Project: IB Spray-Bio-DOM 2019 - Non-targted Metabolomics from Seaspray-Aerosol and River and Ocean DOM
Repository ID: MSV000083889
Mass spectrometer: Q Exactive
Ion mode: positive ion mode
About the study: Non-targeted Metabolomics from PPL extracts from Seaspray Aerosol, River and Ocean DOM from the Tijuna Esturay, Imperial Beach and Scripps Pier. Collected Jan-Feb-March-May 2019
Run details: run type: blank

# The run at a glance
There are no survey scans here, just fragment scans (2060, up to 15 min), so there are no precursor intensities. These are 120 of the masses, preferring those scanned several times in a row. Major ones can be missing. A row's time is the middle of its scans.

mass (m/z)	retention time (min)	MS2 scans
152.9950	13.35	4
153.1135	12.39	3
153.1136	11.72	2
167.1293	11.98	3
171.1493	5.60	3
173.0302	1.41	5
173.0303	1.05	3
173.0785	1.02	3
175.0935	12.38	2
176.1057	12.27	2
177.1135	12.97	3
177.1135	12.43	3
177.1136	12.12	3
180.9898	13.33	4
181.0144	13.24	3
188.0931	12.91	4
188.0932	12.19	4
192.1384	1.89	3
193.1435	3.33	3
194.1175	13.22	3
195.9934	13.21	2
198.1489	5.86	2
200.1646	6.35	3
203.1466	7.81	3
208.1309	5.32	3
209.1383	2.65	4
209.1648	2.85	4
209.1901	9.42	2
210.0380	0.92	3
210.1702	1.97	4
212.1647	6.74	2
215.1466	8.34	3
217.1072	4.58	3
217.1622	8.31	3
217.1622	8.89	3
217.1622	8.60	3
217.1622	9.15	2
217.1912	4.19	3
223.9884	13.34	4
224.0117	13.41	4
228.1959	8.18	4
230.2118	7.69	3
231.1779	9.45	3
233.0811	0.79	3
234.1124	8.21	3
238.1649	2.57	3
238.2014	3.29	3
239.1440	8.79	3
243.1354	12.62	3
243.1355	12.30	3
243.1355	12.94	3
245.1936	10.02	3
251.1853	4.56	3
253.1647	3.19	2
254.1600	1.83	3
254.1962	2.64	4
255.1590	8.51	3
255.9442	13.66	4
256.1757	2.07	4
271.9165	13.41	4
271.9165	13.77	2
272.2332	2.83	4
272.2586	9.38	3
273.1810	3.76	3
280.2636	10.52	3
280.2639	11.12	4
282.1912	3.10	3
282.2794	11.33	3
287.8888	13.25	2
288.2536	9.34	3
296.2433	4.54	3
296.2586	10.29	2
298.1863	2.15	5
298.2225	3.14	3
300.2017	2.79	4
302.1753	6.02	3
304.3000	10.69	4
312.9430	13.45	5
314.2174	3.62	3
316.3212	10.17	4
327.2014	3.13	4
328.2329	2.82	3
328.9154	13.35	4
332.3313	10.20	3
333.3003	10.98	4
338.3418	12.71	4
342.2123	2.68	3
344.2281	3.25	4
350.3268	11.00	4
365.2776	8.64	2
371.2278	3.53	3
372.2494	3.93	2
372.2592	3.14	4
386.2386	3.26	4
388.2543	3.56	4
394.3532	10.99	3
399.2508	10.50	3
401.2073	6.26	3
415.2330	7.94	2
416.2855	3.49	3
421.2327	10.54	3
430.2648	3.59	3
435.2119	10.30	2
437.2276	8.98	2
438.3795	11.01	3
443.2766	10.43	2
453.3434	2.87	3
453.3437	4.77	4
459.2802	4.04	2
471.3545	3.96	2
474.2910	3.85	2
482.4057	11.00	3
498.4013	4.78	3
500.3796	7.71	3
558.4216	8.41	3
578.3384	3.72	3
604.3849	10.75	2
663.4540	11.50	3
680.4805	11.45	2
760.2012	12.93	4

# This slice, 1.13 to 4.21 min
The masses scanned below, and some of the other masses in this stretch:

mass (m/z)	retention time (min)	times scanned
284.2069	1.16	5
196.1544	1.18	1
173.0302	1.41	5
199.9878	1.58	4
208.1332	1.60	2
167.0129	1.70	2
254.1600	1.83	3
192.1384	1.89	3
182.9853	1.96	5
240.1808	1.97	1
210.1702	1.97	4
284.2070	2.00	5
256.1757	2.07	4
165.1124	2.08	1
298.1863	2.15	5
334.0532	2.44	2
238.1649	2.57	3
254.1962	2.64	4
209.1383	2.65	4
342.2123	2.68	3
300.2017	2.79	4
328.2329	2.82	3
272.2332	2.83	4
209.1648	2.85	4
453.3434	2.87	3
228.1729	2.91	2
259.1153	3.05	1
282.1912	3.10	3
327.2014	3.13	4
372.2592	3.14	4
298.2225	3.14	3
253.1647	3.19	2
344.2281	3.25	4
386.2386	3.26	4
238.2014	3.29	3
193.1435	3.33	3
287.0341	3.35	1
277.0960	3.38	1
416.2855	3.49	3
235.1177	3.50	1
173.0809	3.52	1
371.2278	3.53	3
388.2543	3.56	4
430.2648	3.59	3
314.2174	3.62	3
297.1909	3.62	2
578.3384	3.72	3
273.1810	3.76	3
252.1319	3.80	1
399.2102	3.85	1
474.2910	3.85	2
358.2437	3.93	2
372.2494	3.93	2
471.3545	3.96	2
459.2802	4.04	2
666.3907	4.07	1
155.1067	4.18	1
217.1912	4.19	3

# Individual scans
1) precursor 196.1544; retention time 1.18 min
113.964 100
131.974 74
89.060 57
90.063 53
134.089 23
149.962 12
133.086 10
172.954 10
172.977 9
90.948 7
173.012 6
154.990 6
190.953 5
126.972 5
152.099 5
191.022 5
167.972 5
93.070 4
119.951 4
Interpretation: Reads as inorganic or metal-containing ion. A better scan would help confirm this. (p = 0.78)

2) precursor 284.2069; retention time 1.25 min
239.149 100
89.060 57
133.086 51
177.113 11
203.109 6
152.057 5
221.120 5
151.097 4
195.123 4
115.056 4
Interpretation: [M+NH4]+ of C12H26O6; best candidate, uncertain: 3,6,9,12,15-Pentaoxaheptadecan-1-ol, CCOCCOCCOCCOCCOCCO. (p = 0.54). Class: Organooxygen compounds.
Assigned peaks: 239.149 = C10H23O6+ (C2H7N lost) | 195.123 = C8H19O5+ (C4H11NO lost) | 151.097 = C6H15O4+ | 133.086 = C6H13O3+ | 89.060 = C4H9O2+
Structure candidates for C12H26O6 [M+NH4]+, most likely first: 3,6,9,12,15-Pentaoxaheptadecan-1-ol, CCOCCOCCOCCOCCOCCO: 0.54 | none of these: 0.46

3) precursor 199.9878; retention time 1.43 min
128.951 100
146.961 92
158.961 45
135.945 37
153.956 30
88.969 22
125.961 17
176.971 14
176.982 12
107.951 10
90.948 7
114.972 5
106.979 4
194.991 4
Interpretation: Reads as inorganic or metal-containing ion. (p = 0.80)

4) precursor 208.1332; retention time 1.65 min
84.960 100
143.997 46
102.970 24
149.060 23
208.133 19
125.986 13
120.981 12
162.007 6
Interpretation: Best ion formula, uncertain: C12H18NO2+. Some main peaks are unassigned, so the spectrum may be mixed.

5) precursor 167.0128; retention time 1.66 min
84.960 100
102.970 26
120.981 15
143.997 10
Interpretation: Reads as inorganic or metal-containing ion. (p = 0.80)

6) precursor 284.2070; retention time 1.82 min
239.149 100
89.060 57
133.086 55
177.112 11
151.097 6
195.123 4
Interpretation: [M+NH4]+ of C12H26O6; best candidate, uncertain: 3,6,9,12,15-Pentaoxaheptadecan-1-ol, CCOCCOCCOCCOCCOCCO. (p = 0.55). Class: Organooxygen compounds.
Assigned peaks: 239.149 = C10H23O6+ (C2H7N lost) | 195.123 = C8H19O5+ (C4H11NO lost) | 151.097 = C6H15O4+ | 133.086 = C6H13O3+ | 89.060 = C4H9O2+
Structure candidates for C12H26O6 [M+NH4]+, most likely first: 3,6,9,12,15-Pentaoxaheptadecan-1-ol, CCOCCOCCOCCOCCOCCO: 0.55 | none of these: 0.45

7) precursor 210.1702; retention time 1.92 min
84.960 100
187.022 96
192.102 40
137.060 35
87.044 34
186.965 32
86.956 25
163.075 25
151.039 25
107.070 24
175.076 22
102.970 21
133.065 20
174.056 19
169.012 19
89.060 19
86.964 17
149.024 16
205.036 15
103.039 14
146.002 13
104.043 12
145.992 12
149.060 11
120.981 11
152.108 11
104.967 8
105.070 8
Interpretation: The ion is C9H24NO4+. A better scan would help confirm this. Some main peaks are unassigned, so the spectrum may be mixed.

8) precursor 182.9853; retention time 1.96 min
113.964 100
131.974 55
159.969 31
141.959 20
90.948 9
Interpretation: Reads as inorganic or metal-containing ion. (p = 0.80)

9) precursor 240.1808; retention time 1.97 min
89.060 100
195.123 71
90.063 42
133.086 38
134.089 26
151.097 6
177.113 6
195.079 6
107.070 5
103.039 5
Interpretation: [M+NH4]+ of C10H22O5; a weak lead is 3,6,9,12-Tetraoxatetradecan-1-ol, CCOCCOCCOCCOCCO or something close to it. (p = 0.52). Class: Organooxygen compounds.
Assigned peaks: 195.123 = C8H19O5+ (C2H7N lost) | 177.113 = C8H17O4+ | 151.097 = C6H15O4+ (C4H11NO lost) | 107.070 = C4H11O3+ | 103.039 = C4H7O3+ | 89.060 = C4H9O2+
Structure candidates for C10H22O5 [M+NH4]+, most likely first: 3,6,9,12-Tetraoxatetradecan-1-ol, CCOCCOCCOCCOCCO: 0.44 | none of these: 0.56

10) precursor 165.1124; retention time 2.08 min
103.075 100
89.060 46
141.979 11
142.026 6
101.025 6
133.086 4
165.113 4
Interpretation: [M+H]+ of C7H16O4, probably Triethylene glycol monomethyl ether, COCCOCCOCCO. (p = 0.72). Class: Organooxygen compounds.
Assigned peaks: 165.113 = C7H17O4+ (precursor) | 133.086 = C6H13O3+ (CH4O lost) | 103.075 = C5H11O2+ (C2H6O2 lost) | 89.060 = C4H9O2+ (C3H8O2 lost)
Structure candidates for C7H16O4 [M+H]+, most likely first: Triethylene glycol monomethyl ether, COCCOCCOCCO: 0.72 | 1-[1-(1-methoxyethoxy)ethoxy]ethanol, COC(C)OC(C)OC(C)O: 0.04 | none of these: 0.24

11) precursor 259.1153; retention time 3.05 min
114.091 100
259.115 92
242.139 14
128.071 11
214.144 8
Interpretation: Best ion formula, uncertain: C10H20NaO6+. Another ion of the same compound would help confirm this. Some main peaks are unassigned, so the spectrum may be mixed.

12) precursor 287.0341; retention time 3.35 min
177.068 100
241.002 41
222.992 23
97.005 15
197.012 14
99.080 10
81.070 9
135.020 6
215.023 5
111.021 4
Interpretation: Fragments with one fitting formula: 81.070 C6H9+. No formula scored well. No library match.

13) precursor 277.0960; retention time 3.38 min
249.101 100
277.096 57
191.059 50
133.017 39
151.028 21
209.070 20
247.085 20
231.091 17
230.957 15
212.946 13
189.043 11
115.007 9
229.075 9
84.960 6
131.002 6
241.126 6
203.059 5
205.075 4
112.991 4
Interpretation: Probably not a sample metabolite as such: calcium adduct ion, CaC10H21O6+. (p = 0.94)

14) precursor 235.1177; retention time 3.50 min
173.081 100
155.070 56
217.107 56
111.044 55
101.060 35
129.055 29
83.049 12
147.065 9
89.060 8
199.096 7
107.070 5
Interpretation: [M+H]+ of C10H18O6; best candidate, uncertain: 6-[2-(2-hydroxyethoxy)ethoxy]-6-oxohexanoic acid, O=C(O)CCCCC(=O)OCCOCCO. (p = 0.53). Class: Hydroxy acids and derivatives.
Assigned peaks: 217.107 = C10H17O5+ (H2O lost) | 199.096 = C10H15O4+ (2 H2O lost) | 173.081 = C8H13O4+ (C2H6O2 lost) | 155.070 = C8H11O3+ | 147.065 = C6H11O4+ (C4H8O2 lost) | 129.055 = C6H9O3+ | 111.044 = C6H7O2+ | 107.070 = C4H11O3+ | 101.060 = C5H9O2+ | 89.060 = C4H9O2+ | 83.049 = C5H7O+
Structure candidates for C10H18O6 [M+H]+, most likely first: 6-[2-(2-hydroxyethoxy)ethoxy]-6-oxohexanoic acid, O=C(O)CCCCC(=O)OCCOCCO: 0.53 | bis(2-hydroxyethyl) hexanedioate, O=C(CCCCC(=O)OCCO)OCCO: 0.18 | none of these: 0.29

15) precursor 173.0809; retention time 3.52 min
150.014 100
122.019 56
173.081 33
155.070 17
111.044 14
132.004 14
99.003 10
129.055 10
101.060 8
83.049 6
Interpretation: The ion is C8H13O4+. May be an in-source fragment. Some main peaks are unassigned, so the spectrum may be mixed.

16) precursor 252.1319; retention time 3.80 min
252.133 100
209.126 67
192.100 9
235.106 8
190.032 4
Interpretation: Best ion formula, uncertain: C10H19N3NaO3+. (p = 0.73).
Assigned peaks: 252.133 = C10H19N3NaO3+ (precursor) | 235.106 = C10H16N2NaO3+ (NH3 lost) | 209.126 = C9H18N2NaO2+ (HNCO lost) | 192.100 = C9H15NNaO2+ (CH4N2O lost)

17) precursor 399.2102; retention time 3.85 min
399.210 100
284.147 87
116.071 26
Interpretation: C23H31N2O2S+; most likely C23H30N2O2S as [M+H]+. No structure assigned. (p = 0.76).
Assigned peaks: 399.210 = C23H31N2O2S+ (precursor) | 284.147 = C18H22NS+ | 116.071 = C5H10NO2+

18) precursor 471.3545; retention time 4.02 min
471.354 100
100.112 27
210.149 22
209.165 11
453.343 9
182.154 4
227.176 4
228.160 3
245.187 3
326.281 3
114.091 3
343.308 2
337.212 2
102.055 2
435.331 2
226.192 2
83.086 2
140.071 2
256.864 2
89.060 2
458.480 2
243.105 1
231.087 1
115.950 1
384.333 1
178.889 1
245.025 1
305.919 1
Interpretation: [M+H]+ of C24H46N4O5; a weak lead is NCCCCCCNC(=O)CCCCC(=O)NCCCCCCNC(=O)CCCCC(=O)O or something close to it. (p = 0.52).
Assigned peaks: 471.354 = C24H47N4O5+ (precursor) | 453.343 = C24H45N4O4+ (H2O lost) | 343.308 = C18H39N4O2+ | 326.281 = C18H36N3O2+ | 245.187 = C12H25N2O3+ | 228.160 = C12H22NO3+ | 227.176 = C12H23N2O2+ | 226.192 = C12H24N3O+ | 210.149 = C12H20NO2+ | 209.165 = C12H21N2O+ | 182.154 = C11H20NO+ | 140.071 = C7H10NO2+ | 114.091 = C6H12NO+ | 102.055 = C4H8NO2+ | 100.112 = C6H14N+ | 83.086 = C6H11+
Structure candidates for C24H46N4O5 [M+H]+, most likely first: NCCCCCCNC(=O)CCCCC(=O)NCCCCCCNC(=O)CCCCC(=O)O: 0.40 | none of these: 0.60

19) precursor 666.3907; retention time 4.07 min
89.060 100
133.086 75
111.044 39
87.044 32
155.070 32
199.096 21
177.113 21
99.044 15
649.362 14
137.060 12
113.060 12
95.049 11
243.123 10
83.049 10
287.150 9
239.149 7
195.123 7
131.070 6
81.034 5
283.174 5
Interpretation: Best ion formula, uncertain: C28H60NO16+. Another ion of the same compound would help confirm this. (p = 0.56).
Assigned peaks: 287.150 = C14H23O6+ | 243.123 = C12H19O5+ | 239.149 = C10H23O6+ | 199.096 = C10H15O4+ | 195.123 = C8H19O5+ | 177.113 = C8H17O4+ | 155.070 = C8H11O3+ | 137.060 = C8H9O2+ | 133.086 = C6H13O3+ | 131.070 = C6H11O3+ | 113.060 = C6H9O2+ | 111.044 = C6H7O2+ | 99.044 = C5H7O2+ | 95.049 = C6H7O+ | 89.060 = C4H9O2+ | 87.044 = C4H7O2+ | 83.049 = C5H7O+ | 81.034 = C5H5O+

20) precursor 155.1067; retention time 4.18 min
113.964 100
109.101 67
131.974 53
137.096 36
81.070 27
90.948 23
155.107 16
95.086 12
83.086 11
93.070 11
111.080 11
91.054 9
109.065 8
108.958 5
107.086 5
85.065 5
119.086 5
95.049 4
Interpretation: C9H15O2+; most likely C9H14O2 as [M+H]+. No structure assigned.

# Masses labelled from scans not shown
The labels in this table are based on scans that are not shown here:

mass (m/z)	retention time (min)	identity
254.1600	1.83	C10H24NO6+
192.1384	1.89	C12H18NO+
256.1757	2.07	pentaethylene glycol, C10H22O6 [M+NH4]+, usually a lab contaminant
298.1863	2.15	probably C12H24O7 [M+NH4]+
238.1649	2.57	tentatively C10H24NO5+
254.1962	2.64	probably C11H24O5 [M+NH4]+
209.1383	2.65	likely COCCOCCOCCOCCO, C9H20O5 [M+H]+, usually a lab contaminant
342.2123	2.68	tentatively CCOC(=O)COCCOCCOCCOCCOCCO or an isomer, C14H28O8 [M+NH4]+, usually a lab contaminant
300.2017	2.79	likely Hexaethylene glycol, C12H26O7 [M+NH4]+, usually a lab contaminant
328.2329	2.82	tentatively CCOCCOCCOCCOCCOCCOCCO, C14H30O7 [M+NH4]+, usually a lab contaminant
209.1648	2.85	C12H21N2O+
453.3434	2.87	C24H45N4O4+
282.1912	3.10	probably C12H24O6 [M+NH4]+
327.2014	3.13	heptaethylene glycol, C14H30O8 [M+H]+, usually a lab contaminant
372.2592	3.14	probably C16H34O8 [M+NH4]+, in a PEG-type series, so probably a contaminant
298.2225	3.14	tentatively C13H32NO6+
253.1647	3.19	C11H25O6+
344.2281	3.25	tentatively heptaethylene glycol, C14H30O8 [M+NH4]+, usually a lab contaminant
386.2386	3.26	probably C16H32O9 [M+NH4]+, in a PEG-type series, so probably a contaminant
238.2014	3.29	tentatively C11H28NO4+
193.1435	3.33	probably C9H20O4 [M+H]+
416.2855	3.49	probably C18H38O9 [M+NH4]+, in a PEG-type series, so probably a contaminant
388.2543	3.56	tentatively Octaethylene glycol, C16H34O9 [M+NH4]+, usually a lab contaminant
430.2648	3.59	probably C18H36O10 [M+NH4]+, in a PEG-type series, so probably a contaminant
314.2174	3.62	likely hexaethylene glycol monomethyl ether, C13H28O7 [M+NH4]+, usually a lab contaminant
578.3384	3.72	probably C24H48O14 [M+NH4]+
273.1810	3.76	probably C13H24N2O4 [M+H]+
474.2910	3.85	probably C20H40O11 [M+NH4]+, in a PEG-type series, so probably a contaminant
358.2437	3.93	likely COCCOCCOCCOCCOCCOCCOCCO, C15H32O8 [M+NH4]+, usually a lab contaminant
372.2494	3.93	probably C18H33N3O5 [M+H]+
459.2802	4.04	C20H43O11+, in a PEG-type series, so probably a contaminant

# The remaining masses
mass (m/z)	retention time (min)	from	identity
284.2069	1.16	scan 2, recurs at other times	tentatively 3,6,9,12,15-Pentaoxaheptadecan-1-ol, C12H26O6 [M+NH4]+, usually a lab contaminant (perhaps background, or a peak's tail)
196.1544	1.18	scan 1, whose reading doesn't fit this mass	no label
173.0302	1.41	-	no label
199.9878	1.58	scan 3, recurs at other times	probably an inorganic or metal-containing ion (perhaps background, or a peak's tail)
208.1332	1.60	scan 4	tentatively C12H18NO2+ (the spectrum may be mixed)
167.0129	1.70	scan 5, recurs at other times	probably an inorganic or metal-containing ion (perhaps background, or a peak's tail)
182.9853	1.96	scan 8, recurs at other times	probably an inorganic or metal-containing ion (perhaps background, or a peak's tail)
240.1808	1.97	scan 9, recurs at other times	tentatively 3,6,9,12-Tetraoxatetradecan-1-ol or an isomer, C10H22O5 [M+NH4]+, usually a lab contaminant (perhaps background, or a peak's tail)
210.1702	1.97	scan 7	probably C9H24NO4+ (the spectrum may be mixed)
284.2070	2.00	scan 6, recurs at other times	tentatively 3,6,9,12,15-Pentaoxaheptadecan-1-ol, C12H26O6 [M+NH4]+, usually a lab contaminant (perhaps background, or a peak's tail)
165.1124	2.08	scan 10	likely Triethylene glycol monomethyl ether, C7H16O4 [M+H]+, usually a lab contaminant
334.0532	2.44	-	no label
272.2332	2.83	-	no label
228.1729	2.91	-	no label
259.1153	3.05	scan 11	tentatively C10H20NaO6+ (the spectrum may be mixed)
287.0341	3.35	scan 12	no label
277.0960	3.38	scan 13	probably a calcium adduct ion
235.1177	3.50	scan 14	tentatively 6-[2-(2-hydroxyethoxy)ethoxy]-6-oxohexanoic acid, C10H18O6 [M+H]+, usually a lab contaminant
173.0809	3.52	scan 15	probably C8H13O4+ (the spectrum may be mixed)
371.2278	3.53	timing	probably [M+H]+ of the molecule that gives 388.2543 (tentatively Octaethylene glycol), usually a lab contaminant
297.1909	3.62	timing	probably [M+H]+ of the molecule that gives 314.2174 (likely hexaethylene glycol monomethyl ether), usually a lab contaminant
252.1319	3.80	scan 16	tentatively C10H19N3NaO3+
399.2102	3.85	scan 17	probably C23H30N2O2S [M+H]+
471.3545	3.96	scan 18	tentatively NCCCCCCNC(=O)CCCCC(=O)NCCCCCCNC(=O)CCCCC(=O)O or an isomer, C24H46N4O5 [M+H]+, usually a lab contaminant
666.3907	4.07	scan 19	tentatively C28H60NO16+
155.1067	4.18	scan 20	probably C9H14O2 [M+H]+
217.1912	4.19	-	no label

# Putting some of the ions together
- At 3.56 min, 2 masses probably come from one molecule, tentatively Octaethylene glycol (C16H34O9), usually a lab contaminant: 388.2543 [M+NH4]+ and 371.2278 [M+H]+.
- At 3.62 min, 2 masses probably come from one molecule, likely hexaethylene glycol monomethyl ether (C13H28O7), usually a lab contaminant: 314.2174 [M+NH4]+ and 297.1909 [M+H]+.